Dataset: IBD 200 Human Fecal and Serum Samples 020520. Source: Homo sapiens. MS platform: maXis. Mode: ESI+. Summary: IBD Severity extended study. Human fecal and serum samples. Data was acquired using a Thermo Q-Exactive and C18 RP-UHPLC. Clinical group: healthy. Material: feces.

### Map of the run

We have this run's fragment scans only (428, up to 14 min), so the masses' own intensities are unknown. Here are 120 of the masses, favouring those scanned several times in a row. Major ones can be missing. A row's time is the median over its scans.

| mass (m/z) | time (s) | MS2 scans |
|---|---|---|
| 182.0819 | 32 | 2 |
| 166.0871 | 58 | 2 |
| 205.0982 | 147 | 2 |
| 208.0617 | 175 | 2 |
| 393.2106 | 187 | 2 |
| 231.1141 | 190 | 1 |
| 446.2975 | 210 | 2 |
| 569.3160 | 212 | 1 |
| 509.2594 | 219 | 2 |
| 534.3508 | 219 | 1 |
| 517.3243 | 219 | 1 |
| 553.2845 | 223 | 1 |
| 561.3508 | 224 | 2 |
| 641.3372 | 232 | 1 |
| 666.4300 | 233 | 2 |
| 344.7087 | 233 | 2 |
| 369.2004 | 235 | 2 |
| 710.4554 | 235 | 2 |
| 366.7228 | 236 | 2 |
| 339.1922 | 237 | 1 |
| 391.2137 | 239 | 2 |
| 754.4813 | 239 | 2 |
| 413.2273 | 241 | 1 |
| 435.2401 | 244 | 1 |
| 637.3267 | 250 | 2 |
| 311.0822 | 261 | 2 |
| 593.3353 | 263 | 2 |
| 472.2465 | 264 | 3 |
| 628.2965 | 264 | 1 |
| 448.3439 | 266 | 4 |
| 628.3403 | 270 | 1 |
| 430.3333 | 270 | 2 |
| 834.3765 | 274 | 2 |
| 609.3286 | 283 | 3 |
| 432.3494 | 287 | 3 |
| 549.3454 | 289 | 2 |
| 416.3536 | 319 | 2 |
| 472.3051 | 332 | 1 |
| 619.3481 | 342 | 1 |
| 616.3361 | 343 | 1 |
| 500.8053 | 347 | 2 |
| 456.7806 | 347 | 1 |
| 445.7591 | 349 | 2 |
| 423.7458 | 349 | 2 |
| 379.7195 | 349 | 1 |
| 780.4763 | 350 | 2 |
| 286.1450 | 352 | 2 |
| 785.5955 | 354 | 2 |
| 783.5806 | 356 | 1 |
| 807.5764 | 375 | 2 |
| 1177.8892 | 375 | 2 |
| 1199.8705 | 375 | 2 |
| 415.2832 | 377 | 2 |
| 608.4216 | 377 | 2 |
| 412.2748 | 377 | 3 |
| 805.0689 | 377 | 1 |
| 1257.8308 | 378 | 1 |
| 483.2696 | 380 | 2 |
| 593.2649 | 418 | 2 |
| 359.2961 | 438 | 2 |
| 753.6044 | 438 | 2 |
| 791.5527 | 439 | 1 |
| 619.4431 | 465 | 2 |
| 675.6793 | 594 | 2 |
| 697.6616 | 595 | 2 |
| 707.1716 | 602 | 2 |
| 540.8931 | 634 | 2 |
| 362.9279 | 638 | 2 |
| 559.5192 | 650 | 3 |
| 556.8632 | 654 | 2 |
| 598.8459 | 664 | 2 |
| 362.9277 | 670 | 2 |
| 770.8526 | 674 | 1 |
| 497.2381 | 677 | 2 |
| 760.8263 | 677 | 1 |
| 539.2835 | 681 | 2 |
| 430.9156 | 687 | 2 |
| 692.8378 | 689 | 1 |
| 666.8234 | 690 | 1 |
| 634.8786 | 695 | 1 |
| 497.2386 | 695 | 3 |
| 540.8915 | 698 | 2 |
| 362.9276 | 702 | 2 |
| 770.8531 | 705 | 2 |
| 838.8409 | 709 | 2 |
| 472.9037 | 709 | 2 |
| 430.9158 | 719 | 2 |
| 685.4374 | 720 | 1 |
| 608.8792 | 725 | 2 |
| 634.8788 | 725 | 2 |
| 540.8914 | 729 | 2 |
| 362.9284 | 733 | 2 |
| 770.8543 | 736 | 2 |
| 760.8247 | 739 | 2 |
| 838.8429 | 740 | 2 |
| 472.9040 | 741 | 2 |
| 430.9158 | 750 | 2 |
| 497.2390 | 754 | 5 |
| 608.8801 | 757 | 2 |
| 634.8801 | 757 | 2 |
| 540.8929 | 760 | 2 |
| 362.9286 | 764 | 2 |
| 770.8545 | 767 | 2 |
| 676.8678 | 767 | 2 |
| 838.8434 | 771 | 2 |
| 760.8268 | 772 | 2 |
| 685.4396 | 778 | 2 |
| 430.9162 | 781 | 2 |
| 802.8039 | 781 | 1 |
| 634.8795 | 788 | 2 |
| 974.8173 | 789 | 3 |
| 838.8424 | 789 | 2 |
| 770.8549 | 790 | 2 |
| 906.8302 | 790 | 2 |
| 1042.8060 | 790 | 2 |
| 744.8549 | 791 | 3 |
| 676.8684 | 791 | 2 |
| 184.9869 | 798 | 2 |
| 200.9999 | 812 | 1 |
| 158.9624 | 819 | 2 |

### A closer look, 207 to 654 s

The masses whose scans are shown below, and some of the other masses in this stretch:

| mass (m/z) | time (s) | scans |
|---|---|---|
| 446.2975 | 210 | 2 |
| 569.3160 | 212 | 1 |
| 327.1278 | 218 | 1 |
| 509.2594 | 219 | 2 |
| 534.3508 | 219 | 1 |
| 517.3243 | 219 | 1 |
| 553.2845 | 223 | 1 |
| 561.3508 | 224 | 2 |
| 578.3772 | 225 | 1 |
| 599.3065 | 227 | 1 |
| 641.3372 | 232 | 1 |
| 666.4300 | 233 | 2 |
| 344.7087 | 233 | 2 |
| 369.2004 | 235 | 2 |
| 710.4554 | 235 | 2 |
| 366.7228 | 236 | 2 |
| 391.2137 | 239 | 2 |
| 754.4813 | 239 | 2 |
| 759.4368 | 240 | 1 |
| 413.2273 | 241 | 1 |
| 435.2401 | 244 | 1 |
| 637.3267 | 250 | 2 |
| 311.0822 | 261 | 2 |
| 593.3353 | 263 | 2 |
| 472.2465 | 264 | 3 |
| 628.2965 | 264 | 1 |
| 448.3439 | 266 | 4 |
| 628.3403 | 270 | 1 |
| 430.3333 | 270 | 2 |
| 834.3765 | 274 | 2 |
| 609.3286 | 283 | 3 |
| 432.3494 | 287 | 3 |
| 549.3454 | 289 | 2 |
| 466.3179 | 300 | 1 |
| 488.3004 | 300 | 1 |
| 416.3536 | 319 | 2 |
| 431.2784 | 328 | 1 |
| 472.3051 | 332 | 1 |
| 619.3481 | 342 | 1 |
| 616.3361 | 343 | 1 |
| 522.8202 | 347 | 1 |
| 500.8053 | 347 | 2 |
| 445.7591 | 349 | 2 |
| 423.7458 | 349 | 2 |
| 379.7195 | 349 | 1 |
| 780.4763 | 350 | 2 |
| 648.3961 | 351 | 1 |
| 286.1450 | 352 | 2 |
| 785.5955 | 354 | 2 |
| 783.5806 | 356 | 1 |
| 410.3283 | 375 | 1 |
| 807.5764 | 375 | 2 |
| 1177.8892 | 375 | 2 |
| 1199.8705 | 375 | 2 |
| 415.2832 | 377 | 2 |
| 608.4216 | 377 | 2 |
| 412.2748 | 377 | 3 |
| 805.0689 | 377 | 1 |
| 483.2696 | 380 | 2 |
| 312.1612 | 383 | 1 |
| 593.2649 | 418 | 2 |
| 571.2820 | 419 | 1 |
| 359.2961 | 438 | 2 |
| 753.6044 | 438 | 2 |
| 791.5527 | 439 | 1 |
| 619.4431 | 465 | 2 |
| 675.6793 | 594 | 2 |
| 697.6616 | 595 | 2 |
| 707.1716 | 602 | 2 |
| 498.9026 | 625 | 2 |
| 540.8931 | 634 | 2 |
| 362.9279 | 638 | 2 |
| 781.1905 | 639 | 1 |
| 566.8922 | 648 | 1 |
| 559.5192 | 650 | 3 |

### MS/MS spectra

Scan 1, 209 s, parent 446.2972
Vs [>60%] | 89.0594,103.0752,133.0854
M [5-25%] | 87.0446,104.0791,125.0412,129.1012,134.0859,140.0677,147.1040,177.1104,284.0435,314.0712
The ion is C19H44NO10+. Estimated probability 0.98. Class: Organooxygen compounds. This scan alone may not settle the call.
Peak assignments:
87.0446 = C4H7O2+
89.0594 = C4H9O2+
103.0752 = C5H11O2+
133.0854 = C6H13O3+

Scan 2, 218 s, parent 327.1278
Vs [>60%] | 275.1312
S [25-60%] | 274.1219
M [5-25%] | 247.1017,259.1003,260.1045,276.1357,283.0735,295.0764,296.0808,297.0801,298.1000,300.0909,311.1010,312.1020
C19H20ClN2O+; most likely C19H19ClN2O as [M+H]+. No structure assigned.

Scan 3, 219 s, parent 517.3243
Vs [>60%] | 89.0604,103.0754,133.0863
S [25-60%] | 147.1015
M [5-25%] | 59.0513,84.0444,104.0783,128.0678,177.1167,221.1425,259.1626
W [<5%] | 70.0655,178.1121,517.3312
Tentatively COCCOCCOCCOCCOCCOCCOCCOCCOCCOCCOCCO (C23H48O12, [M+H]+). Estimated probability 0.68. Class: Organooxygen compounds.
Possible structures for C23H48O12 [M+H]+ (probability):
COCCOCCOCCOCCOCCOCCOCCOCCOCCOCCOCCO 0.68
none of these 0.32
Peak assignments:
89.0604 = C4H9O2+
103.0754 = C5H11O2+
133.0863 = C6H13O3+
147.1015 = C7H15O3+

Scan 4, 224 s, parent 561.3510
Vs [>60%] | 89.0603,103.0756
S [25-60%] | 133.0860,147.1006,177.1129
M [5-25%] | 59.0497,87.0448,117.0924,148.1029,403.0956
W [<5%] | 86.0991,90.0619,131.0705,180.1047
Tentatively COCCOCCOCCOCCOCCOCCOCCOCCOCCOCCOCCOCCO (C25H52O13, [M+H]+). Estimated probability 0.62. Class: Organooxygen compounds.
Possible structures for C25H52O13 [M+H]+ (probability):
COCCOCCOCCOCCOCCOCCOCCOCCOCCOCCOCCOCCO 0.62
none of these 0.38
Peak assignments:
59.0497 = C3H7O+
87.0448 = C4H7O2+
89.0603 = C4H9O2+
103.0756 = C5H11O2+
131.0705 = C6H11O3+
133.0860 = C6H13O3+
177.1129 = C8H17O4+

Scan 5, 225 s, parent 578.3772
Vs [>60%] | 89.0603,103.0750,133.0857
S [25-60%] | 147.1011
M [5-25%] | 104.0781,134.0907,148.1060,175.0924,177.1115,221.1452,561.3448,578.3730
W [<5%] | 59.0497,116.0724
Elutes with scan 4, and together they fit one molecule, C25H52O13, as [M+H]+ there and [M+NH4]+ here. Tentatively COCCOCCOCCOCCOCCOCCOCCOCCOCCOCCOCCOCCO (C25H52O13, [M+NH4]+). Estimated probability 0.70. Class: Organooxygen compounds.
Possible structures for C25H52O13 [M+NH4]+ (probability):
COCCOCCOCCOCCOCCOCCOCCOCCOCCOCCOCCOCCO 0.70
none of these 0.30
Peak assignments:
59.0497 = C3H7O+
89.0603 = C4H9O2+
103.0750 = C5H11O2+
133.0857 = C6H13O3+
147.1011 = C7H15O3+
578.3730 = precursor

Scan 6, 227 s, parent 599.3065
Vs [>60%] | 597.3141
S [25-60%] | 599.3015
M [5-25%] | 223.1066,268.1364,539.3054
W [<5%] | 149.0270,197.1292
Elutes with scan 4, and together they fit one molecule, C25H52O13, as [M+H]+ there and [M+K]+ here. The ion is then C25H52KO13+.

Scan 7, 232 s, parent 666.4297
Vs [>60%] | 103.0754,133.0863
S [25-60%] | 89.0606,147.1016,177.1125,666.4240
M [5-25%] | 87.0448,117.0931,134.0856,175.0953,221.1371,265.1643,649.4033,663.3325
[M+NH4]+ of C29H60O15, probably COCCOCCOCCOCCOCCOCCOCCOCCOCCOCCOCCOCCOCCOCCO. Estimated probability 0.70. Class: Organooxygen compounds.
Possible structures for C29H60O15 [M+NH4]+ (probability):
COCCOCCOCCOCCOCCOCCOCCOCCOCCOCCOCCOCCOCCOCCO 0.70
none of these 0.30
Peak assignments:
87.0448 = C4H7O2+
89.0606 = C4H9O2+
103.0754 = C5H11O2+ (*CCOCCOC)
133.0863 = C6H13O3+
147.1016 = C7H15O3+ (*CCOCCOCCOC)
177.1125 = C8H17O4+
265.1643 = C12H25O6+
649.4033 = C29H61O15+
666.4240 = precursor

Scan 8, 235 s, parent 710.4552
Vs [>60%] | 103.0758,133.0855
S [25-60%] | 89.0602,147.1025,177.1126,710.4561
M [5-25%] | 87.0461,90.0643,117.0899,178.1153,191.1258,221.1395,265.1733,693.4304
Tentatively COCCOCCOCCOCCOCCOCCOCCOCCOCCOCCOCCOCCOCCOCCOCCO (C31H64O16, [M+NH4]+). Estimated probability 0.60. Class: Organooxygen compounds.
Possible structures for C31H64O16 [M+NH4]+ (probability):
COCCOCCOCCOCCOCCOCCOCCOCCOCCOCCOCCOCCOCCOCCOCCO 0.60
none of these 0.40
Peak assignments:
89.0602 = C4H9O2+
103.0758 = C5H11O2+
133.0855 = C6H13O3+
147.1025 = C7H15O3+
177.1126 = C8H17O4+
221.1395 = C10H21O5+
693.4304 = C31H65O16+
710.4561 = precursor

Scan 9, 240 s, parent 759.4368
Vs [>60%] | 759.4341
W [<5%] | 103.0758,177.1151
C33H68NaO17+; most likely C33H68O17 as [M+Na]+. No structure assigned. This ion alone may not settle the call. Estimated probability 0.88.
Peak assignments:
103.0758 = C5H11O2+
759.4341 = precursor

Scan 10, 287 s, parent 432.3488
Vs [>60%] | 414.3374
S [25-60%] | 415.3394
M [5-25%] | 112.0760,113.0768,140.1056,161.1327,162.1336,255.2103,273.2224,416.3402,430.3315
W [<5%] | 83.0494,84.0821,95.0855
[M+H]+ of C27H45NO3; a weak lead is CC1CNC2C(C)C3C(CC4C5CCC6CC(O)CCC6(C)C5CCC43C)OC2(O)C1 or something close to it. Estimated probability 0.51. Class: Steroids and steroid derivatives.
Possible structures for C27H45NO3 [M+H]+ (probability):
CC1CNC2C(C)C3C(CC4C5CCC6CC(O)CCC6(C)C5CCC43C)OC2(O)C1 0.35
CC1CNC2(CC1O)OC1CC3C4CCC5CC(O)CCC5(C)C4CCC3(C)C1C2C 0.06
Peimine, CC1CCC2N(C1)CC1C3CC4C(CC(O)C5CC(O)CCC54C)C3CCC1C2(C)O 0.03
none of these 0.56
Peak assignments:
83.0494 = C5H7O+
95.0855 = C7H11+
112.0760 = C6H10NO+
161.1327 = C12H17+
255.2103 = C19H27+
273.2224 = C19H29O+
414.3374 = C27H44NO2+

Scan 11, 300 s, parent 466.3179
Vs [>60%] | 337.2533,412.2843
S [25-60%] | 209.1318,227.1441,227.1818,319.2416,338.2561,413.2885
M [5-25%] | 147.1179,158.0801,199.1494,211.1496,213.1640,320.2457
C26H43NO6, [M+H]+: glycocholic acid or an isomer (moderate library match). CC(CCC(=O)NCC(=O)O)C1CCC2C3C(O)CC4CC(O)CCC4(C)C3CC(O)C12C. (Steroids and steroid derivatives).
Peak assignments:
147.1179 = C11H15+
199.1494 = C15H19+
211.1496 = C16H19+
213.1640 = C16H21+
227.1441 = C16H19O+
319.2416 = C24H31+
337.2533 = C24H33O+
412.2843 = C26H38NO3+

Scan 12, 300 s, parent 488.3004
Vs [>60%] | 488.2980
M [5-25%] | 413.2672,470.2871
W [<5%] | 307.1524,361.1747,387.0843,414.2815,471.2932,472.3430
Appears at about the same time as scan 11, and together they fit one molecule, C26H43NO6, as [M+H]+ there and [M+Na]+ here. Tentatively glycocholic acid, CC(CCC(=O)NCC(=O)O)C1CCC2C3C(O)CC4CC(O)CCC4(C)C3CC(O)C12C (C26H43NO6, [M+Na]+). Estimated probability 0.58. Class: Steroids and steroid derivatives. This scan alone may not settle the call.
Possible structures for C26H43NO6 [M+Na]+ (probability):
glycocholic acid, CC(CCC(=O)NCC(=O)O)C1CCC2C3C(O)CC4CC(O)CCC4(C)C3CC(O)C12C 0.58
CC(CCC(=O)NCC(=O)O)C1CCC2C3(O)CCC4CC(O)CCC4(C)C3CC(O)C12C 0.03
none of these 0.39
Peak assignments:
307.1524 = C15H24NaO5+
413.2672 = C24H38NaO4+
470.2871 = C26H41NNaO5+
488.2980 = precursor

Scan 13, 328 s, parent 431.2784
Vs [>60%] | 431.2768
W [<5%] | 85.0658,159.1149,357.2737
Tentative composition C24H40NaO5+. Estimated probability 0.55.
Peak assignments:
85.0658 = C5H9O+
431.2768 = precursor

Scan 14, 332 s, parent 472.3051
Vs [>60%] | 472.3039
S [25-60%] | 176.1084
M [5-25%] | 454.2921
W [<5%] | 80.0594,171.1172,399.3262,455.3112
[M+Na]+ of C26H43NO5; probably Glycoursodeoxycholic acid, CC(CCC(=O)NCC(=O)O)C1CCC2C3C(O)CC4CC(O)CCC4(C)C3CCC12C or a near isomer. Estimated probability 0.87. Class: Steroids and steroid derivatives. This scan alone may not settle the call.
Possible structures for C26H43NO5 [M+Na]+ (probability):
Glycoursodeoxycholic acid, CC(CCC(=O)NCC(=O)O)C1CCC2C3C(O)CC4CC(O)CCC4(C)C3CCC12C 0.18
Glycohyodeoxycholic acid, CC(CCC(=O)NCC(=O)O)C1CCC2C3CC(O)C4CC(O)CCC4(C)C3CCC12C 0.09
glycodeoxycholic acid, CC(CCC(=O)NCC(=O)O)C1CCC2C3CCC4CC(O)CCC4(C)C3CC(O)C12C 0.04
none of these 0.69
Peak assignments:
171.1172 = C13H15+
176.1084 = C11H14NO+
472.3039 = precursor

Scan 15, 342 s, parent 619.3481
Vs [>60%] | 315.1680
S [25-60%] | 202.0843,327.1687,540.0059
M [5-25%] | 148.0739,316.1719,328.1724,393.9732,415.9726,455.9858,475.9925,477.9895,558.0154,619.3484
[M+Na]+ of C33H48N4O6, probably Stercobilinogen, CCC1C(=O)NC(Cc2[nH]c(Cc3[nH]c(CC4NC(=O)C(C)C4CC)c(C)c3CCC(=O)O)c(CCC(=O)O)c2C)C1C. Estimated probability 0.71.
Possible structures for C33H48N4O6 [M+Na]+ (probability):
Stercobilinogen, CCC1C(=O)NC(Cc2[nH]c(Cc3[nH]c(CC4NC(=O)C(C)C4CC)c(C)c3CCC(=O)O)c(CCC(=O)O)c2C)C1C 0.71
none of these 0.29
Peak assignments:
148.0739 = C7H11NNaO+
202.0843 = C10H13NNaO2+
327.1687 = C17H24N2NaO3+
619.3484 = precursor

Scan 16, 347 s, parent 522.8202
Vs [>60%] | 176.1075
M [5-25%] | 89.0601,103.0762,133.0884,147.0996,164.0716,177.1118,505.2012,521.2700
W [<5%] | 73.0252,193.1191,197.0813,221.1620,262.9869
Low-mass fragments fit 103.0762 C5H11O2+, 89.0601 C4H9O2+. No formula scored well. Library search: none.

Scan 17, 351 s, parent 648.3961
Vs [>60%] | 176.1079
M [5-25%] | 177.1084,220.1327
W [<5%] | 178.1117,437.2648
Tentative composition C32H58NO12+. Estimated probability 0.79.
Peak assignments:
176.1079 = C11H14NO+

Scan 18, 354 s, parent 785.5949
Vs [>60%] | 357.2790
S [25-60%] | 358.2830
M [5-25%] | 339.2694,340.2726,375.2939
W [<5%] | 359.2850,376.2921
The ion is C48H81O8+. This scan alone may not settle the call. Estimated probability 0.97.
Peak assignments:
339.2694 = C24H35O+
357.2790 = C24H37O2+

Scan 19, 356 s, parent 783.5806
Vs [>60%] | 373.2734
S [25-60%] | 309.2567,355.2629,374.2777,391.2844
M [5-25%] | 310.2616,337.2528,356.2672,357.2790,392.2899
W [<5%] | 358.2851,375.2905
[M+H]+ of C48H78O8; a weak lead is CC(CCC(=O)O)C1CCC2C3C(O)CC4CC(OC(=O)CCC(C)C5CCC6C7C(O)CC8CC(O)CCC8(C)C7CC(O)C56C)CCC4(C)C3CCC12C or something close to it. This scan alone may not settle the call. Estimated probability 0.51.
Possible structures for C48H78O8 [M+H]+ (probability):
CC(CCC(=O)O)C1CCC2C3C(O)CC4CC(OC(=O)CCC(C)C5CCC6C7C(O)CC8CC(O)CCC8(C)C7CC(O)C56C)CCC4(C)C3CCC12C 0.27
CC(CCC(=O)OC1CCC2(C)C(C1)CC(O)C1C2CC(O)C2(C)C(C(C)CCC(=O)O)CCC12)C1CCC2C3CCC4CC(O)CCC4(C)C3CC(O)C12C 0.07
CC(CCC(=O)OC1CCC2(C)C(C1)CC(O)C1C2CC(O)C2(C)C(C(C)CCC(=O)O)CCC12)C1CCC2C3C(O)CC4CC(O)CCC4(C)C3CCC12C 0.05
none of these 0.61
Peak assignments:
337.2528 = C24H33O+
355.2629 = C24H35O2+
357.2790 = C24H37O2+
373.2734 = C24H37O3+
391.2844 = C24H39O4+

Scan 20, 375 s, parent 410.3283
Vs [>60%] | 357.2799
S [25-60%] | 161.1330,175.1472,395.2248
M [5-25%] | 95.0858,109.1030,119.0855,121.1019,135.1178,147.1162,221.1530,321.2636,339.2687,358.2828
[M+NH4]+ of C24H40O4; probably Deoxycholic acid, CC(CCC(=O)O)C1CCC2C3CCC4CC(O)CCC4(C)C3CC(O)C12C or a near isomer. Estimated probability 0.84. Class: Steroids and steroid derivatives. This scan alone may not settle the call.
Possible structures for C24H40O4 [M+NH4]+ (probability):
Deoxycholic acid, CC(CCC(=O)O)C1CCC2C3CCC4CC(O)CCC4(C)C3CC(O)C12C 0.13
Hyodeoxycholic acid, CC(CCC(=O)O)C1CCC2C3CC(O)C4CC(O)CCC4(C)C3CCC12C 0.10
ChenoDeoxyCholic acid, CC(CCC(=O)O)C1CCC2C3C(O)CC4CC(O)CCC4(C)C3CCC12C 0.07
CC1CCC2(C)C(C1)CC(O)C1C3CCC(C(C)CCC(=O)O)C3C(O)CC12 0.06
CC(CCC(=O)O)C1CCC2C3CCC4CC(O)CCC4(C)C3C(O)CC12C 0.04
none of these 0.60
Peak assignments:
95.0858 = C7H11+
119.0855 = C9H11+
121.1019 = C9H13+
135.1178 = C10H15+
161.1330 = C12H17+
339.2687 = C24H35O+
357.2799 = C24H37O2+

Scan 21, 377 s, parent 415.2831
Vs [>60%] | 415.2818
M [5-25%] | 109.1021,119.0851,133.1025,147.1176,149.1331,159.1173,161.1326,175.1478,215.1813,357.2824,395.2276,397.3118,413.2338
Comes out with scan 20, and together they fit one molecule, C24H40O4, as [M+NH4]+ there and [M+Na]+ here. The ion is then C24H40NaO4+.
Peak assignments:
109.1021 = C8H13+
119.0851 = C9H11+
133.1025 = C10H13+
147.1176 = C11H15+
149.1331 = C11H17+
159.1173 = C12H15+
161.1326 = C12H17+
175.1478 = C13H19+
415.2818 = precursor

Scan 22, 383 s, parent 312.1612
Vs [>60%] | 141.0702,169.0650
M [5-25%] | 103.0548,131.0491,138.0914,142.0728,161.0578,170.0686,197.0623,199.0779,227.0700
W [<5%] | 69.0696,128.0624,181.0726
[M+H]+ of C19H21NO3, probably Piperettine, O=C(C=CC=CC=Cc1ccc2c(c1)OCO2)N1CCCCC1. Estimated probability 0.70. Class: Benzodioxoles.
Possible structures for C19H21NO3 [M+H]+ (probability):
Piperettine, O=C(C=CC=CC=Cc1ccc2c(c1)OCO2)N1CCCCC1 0.70
none of these 0.30
Peak assignments:
103.0548 = C8H7+
131.0491 = C9H7O+
138.0914 = C8H12NO+ (*C=CC(=O)N1CCCCC1)
141.0702 = C11H9+
169.0650 = C12H9O+
227.0700 = C14H11O3+ (*C(=O)C=CC=CC=Cc1ccc2c(c1)OCO2)

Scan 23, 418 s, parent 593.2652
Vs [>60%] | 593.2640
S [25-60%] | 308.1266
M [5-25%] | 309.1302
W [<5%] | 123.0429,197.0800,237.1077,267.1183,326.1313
The ion is C34H38N2NaO6+. This scan alone may not settle the call. Estimated probability 0.94.
Peak assignments:
123.0429 = C5H8NaO2+
197.0800 = C8H14NaO4+
237.1077 = C8H17N2O6+
267.1183 = C21H15+
308.1266 = C17H19NNaO3+
593.2640 = precursor

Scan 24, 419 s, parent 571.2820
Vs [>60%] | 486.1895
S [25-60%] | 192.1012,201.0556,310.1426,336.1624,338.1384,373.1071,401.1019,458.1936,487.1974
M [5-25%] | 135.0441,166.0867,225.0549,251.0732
The ion is C34H39N2O6+. Estimated probability 0.98. Class: Benzodioxoles.
Peak assignments:
135.0441 = C8H7O2+
166.0867 = C9H12NO2+
201.0556 = C12H9O3+
225.0549 = C14H9O3+
310.1426 = C16H22O6+•
336.1624 = C24H20N2+•
338.1384 = C20H20NO4+
373.1071 = C23H17O5+
401.1019 = C24H17O6+

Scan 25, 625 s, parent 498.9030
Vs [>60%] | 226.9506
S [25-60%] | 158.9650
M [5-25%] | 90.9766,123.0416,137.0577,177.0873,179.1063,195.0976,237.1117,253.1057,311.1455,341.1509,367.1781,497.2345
Likely salt cluster ion. Estimated probability 0.64.

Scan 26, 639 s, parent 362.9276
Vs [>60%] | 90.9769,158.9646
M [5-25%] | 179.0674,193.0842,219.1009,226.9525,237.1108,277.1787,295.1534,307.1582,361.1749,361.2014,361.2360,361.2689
Likely salt cluster ion. Estimated probability 0.80.

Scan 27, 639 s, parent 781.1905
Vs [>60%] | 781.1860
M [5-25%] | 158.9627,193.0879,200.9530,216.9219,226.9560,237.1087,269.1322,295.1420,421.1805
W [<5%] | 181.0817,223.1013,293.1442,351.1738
Likely siloxane background ion. This scan alone may not settle the call. Estimated probability 0.93.

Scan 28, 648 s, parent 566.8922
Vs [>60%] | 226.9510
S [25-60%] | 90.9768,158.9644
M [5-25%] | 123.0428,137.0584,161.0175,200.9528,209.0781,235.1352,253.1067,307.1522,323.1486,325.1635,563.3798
Likely salt cluster ion. This scan alone may not settle the call. Estimated probability 0.70.

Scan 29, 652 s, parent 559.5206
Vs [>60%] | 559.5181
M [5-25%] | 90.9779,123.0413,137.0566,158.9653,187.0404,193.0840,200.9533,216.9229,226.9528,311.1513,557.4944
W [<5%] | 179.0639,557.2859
Likely inorganic or metal-containing ion. This scan alone may not settle the call. Estimated probability 0.78.

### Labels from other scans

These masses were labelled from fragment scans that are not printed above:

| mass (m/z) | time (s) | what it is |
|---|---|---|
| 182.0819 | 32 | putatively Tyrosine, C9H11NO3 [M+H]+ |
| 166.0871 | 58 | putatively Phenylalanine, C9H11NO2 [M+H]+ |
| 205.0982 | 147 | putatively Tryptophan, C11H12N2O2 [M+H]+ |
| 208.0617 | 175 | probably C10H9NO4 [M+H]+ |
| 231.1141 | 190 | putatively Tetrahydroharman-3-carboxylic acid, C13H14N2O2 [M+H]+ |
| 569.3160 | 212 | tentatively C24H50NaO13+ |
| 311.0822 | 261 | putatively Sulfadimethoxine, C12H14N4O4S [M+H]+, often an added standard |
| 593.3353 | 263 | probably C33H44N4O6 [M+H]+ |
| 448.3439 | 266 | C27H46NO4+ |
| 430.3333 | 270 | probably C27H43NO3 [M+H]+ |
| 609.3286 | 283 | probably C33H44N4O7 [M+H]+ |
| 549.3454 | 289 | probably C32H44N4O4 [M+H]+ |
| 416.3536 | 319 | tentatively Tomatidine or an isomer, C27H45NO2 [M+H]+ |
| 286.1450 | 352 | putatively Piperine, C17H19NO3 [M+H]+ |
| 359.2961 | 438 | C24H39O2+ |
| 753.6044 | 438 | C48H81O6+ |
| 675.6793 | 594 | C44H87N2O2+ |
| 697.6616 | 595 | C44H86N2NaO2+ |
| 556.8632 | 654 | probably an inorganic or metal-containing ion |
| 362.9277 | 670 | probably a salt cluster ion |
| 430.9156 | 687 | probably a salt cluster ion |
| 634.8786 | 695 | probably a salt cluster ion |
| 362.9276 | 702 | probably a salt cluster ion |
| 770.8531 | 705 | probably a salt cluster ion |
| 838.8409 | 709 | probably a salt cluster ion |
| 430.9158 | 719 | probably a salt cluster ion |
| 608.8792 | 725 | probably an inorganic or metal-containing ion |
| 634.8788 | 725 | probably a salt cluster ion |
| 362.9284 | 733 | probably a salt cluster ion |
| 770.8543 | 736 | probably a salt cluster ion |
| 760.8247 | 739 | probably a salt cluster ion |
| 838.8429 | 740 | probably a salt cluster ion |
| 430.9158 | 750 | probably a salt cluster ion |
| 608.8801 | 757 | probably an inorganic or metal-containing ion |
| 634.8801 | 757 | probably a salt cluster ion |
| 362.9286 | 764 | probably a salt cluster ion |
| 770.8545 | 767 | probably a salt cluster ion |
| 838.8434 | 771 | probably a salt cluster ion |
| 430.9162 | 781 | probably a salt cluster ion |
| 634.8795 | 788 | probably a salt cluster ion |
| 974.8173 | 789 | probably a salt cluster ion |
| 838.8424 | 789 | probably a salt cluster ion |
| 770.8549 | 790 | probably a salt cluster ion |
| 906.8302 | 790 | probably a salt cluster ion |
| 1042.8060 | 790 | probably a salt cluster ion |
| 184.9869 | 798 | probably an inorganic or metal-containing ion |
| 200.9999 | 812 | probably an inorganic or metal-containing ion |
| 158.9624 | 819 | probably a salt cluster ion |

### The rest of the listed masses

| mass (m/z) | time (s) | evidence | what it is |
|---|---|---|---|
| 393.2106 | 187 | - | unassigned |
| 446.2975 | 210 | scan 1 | probably C19H44NO10+ |
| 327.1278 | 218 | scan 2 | probably C19H19ClN2O [M+H]+ |
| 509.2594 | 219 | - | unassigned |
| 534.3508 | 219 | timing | probably [M+NH4]+ of the molecule that gives 517.3243 (tentatively COCCOCCOCCOCCOCCOCCOCCOCCOCCOCCOCCO), usually a lab contaminant |
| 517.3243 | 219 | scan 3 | tentatively COCCOCCOCCOCCOCCOCCOCCOCCOCCOCCOCCO, C23H48O12 [M+H]+, usually a lab contaminant |
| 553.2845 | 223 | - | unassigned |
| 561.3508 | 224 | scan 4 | tentatively COCCOCCOCCOCCOCCOCCOCCOCCOCCOCCOCCOCCO, C25H52O13 [M+H]+, usually a lab contaminant |
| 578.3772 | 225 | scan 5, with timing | probably [M+NH4]+ of the molecule that gives 561.3508 (tentatively COCCOCCOCCOCCOCCOCCOCCOCCOCCOCCOCCOCCO), usually a lab contaminant |
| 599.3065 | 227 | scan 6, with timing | probably [M+K]+ of the molecule that gives 561.3508 (tentatively COCCOCCOCCOCCOCCOCCOCCOCCOCCOCCOCCOCCO), usually a lab contaminant |
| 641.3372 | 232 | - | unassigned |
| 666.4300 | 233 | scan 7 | likely COCCOCCOCCOCCOCCOCCOCCOCCOCCOCCOCCOCCOCCOCCO, C29H60O15 [M+NH4]+, usually a lab contaminant |
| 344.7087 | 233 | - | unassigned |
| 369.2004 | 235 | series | probably an ethoxylated polymer, one of a series 44.026 Da apart in neutral mass |
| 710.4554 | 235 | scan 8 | tentatively COCCOCCOCCOCCOCCOCCOCCOCCOCCOCCOCCOCCOCCOCCOCCO, C31H64O16 [M+NH4]+, usually a lab contaminant |
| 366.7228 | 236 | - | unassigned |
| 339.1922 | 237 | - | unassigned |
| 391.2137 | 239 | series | probably an ethoxylated polymer, one of a series 44.026 Da apart in neutral mass |
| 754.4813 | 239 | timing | probably [M+NH4]+ of the molecule that gives 759.4368 (C33H68O17) |
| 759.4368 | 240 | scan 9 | probably C33H68O17 [M+Na]+ |
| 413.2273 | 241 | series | probably an ethoxylated polymer, one of a series 44.026 Da apart in neutral mass |
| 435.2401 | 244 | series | probably an ethoxylated polymer, one of a series 44.026 Da apart in neutral mass |
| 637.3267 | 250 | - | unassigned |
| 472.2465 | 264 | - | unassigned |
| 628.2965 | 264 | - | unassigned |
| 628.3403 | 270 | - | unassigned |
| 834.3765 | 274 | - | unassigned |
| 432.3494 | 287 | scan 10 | tentatively CC1CNC2C(C)C3C(CC4C5CCC6CC(O)CCC6(C)C5CCC43C)OC2(O)C1 or an isomer, C27H45NO3 [M+H]+ |
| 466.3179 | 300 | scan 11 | tentatively glycocholic acid or an isomer, C26H43NO6 [M+H]+ |
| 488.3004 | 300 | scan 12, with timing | probably [M+Na]+ of the molecule that gives 466.3179 (tentatively glycocholic acid or an isomer) |
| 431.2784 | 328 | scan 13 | tentatively C24H40NaO5+ |
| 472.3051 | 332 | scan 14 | likely Glycoursodeoxycholic acid or an isomer, C26H43NO5 [M+Na]+ |
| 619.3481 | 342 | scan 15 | likely Stercobilinogen, C33H48N4O6 [M+Na]+ |
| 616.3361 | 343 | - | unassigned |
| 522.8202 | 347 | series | probably an ethoxylated polymer, one of a series 44.026 Da apart in neutral mass |
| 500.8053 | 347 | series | probably an ethoxylated polymer, one of a series 44.026 Da apart in neutral mass |
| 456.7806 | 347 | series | probably an ethoxylated polymer, one of a series 44.026 Da apart in neutral mass |
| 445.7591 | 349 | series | probably an ethoxylated polymer, one of a series 44.026 Da apart in neutral mass |
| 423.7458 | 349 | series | probably an ethoxylated polymer, one of a series 44.026 Da apart in neutral mass |
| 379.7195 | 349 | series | probably an ethoxylated polymer, one of a series 44.026 Da apart in neutral mass |
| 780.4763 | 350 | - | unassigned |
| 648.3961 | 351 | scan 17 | tentatively C32H58NO12+ |
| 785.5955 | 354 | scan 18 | probably C48H81O8+ |
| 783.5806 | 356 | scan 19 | tentatively CC(CCC(=O)O)C1CCC2C3C(O)CC4CC(OC(=O)CCC(C)C5CCC6C7C(O)CC8CC(O)CCC8(C)C7CC(O)C56C)CCC4(C)C3CCC12C or an isomer, C48H78O8 [M+H]+ |
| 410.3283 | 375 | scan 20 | likely Deoxycholic acid or an isomer, C24H40O4 [M+NH4]+ |
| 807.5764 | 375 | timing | probably [2M+Na]+ of the molecule that gives 410.3283 (likely Deoxycholic acid or an isomer) |
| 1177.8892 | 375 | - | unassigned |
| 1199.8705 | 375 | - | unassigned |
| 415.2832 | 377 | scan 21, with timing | probably [M+Na]+ of the molecule that gives 410.3283 (likely Deoxycholic acid or an isomer) |
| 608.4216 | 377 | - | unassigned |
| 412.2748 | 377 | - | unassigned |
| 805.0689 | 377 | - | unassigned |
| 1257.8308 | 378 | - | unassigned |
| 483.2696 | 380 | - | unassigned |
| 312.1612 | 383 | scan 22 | likely Piperettine, C19H21NO3 [M+H]+ |
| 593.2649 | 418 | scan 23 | probably C34H38N2NaO6+ |
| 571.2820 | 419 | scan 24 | C34H39N2O6+ |
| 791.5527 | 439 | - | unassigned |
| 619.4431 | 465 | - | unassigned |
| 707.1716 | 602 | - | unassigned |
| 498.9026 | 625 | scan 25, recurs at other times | probably a salt cluster ion (perhaps background, or a peak's tail) |
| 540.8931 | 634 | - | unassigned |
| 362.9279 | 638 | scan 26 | probably a salt cluster ion |
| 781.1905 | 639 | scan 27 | probably a siloxane background ion |
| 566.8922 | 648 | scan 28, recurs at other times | probably a salt cluster ion (perhaps background, or a peak's tail) |
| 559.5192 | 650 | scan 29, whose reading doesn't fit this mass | unassigned |
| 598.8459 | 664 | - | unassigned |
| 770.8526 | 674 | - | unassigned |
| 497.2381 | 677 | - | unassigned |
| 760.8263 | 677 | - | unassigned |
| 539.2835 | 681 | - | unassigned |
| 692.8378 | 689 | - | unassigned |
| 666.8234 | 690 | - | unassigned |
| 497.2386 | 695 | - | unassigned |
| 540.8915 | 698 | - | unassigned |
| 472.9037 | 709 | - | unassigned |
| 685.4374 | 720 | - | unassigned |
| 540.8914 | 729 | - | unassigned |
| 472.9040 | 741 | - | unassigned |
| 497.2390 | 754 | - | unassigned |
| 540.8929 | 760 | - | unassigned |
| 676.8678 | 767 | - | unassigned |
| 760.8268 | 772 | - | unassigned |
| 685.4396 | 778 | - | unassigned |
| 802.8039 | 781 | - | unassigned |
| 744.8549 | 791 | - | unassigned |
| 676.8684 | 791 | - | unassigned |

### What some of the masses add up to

- At 219 s, 2 masses probably come from one molecule, tentatively COCCOCCOCCOCCOCCOCCOCCOCCOCCOCCOCCO (C23H48O12), usually a lab contaminant: 517.3243 [M+H]+ and 534.3508 [M+NH4]+.
- At 224 s, 3 masses probably come from one molecule, tentatively COCCOCCOCCOCCOCCOCCOCCOCCOCCOCCOCCOCCO (C25H52O13), usually a lab contaminant: 561.3508 [M+H]+, 578.3772 [M+NH4]+ and 599.3065 [M+K]+.
- At 240 s, 2 masses probably come from one molecule, C33H68O17: 759.4368 [M+Na]+ and 754.4813 [M+NH4]+.
- At 300 s, 2 masses probably come from one molecule, tentatively glycocholic acid or an isomer (C26H43NO6): 466.3179 [M+H]+ and 488.3004 [M+Na]+.
- At 375 s, 3 masses probably come from one molecule, likely Deoxycholic acid or an isomer (C24H40O4): 410.3283 [M+NH4]+, 415.2832 [M+Na]+ and 807.5764 [2M+Na]+.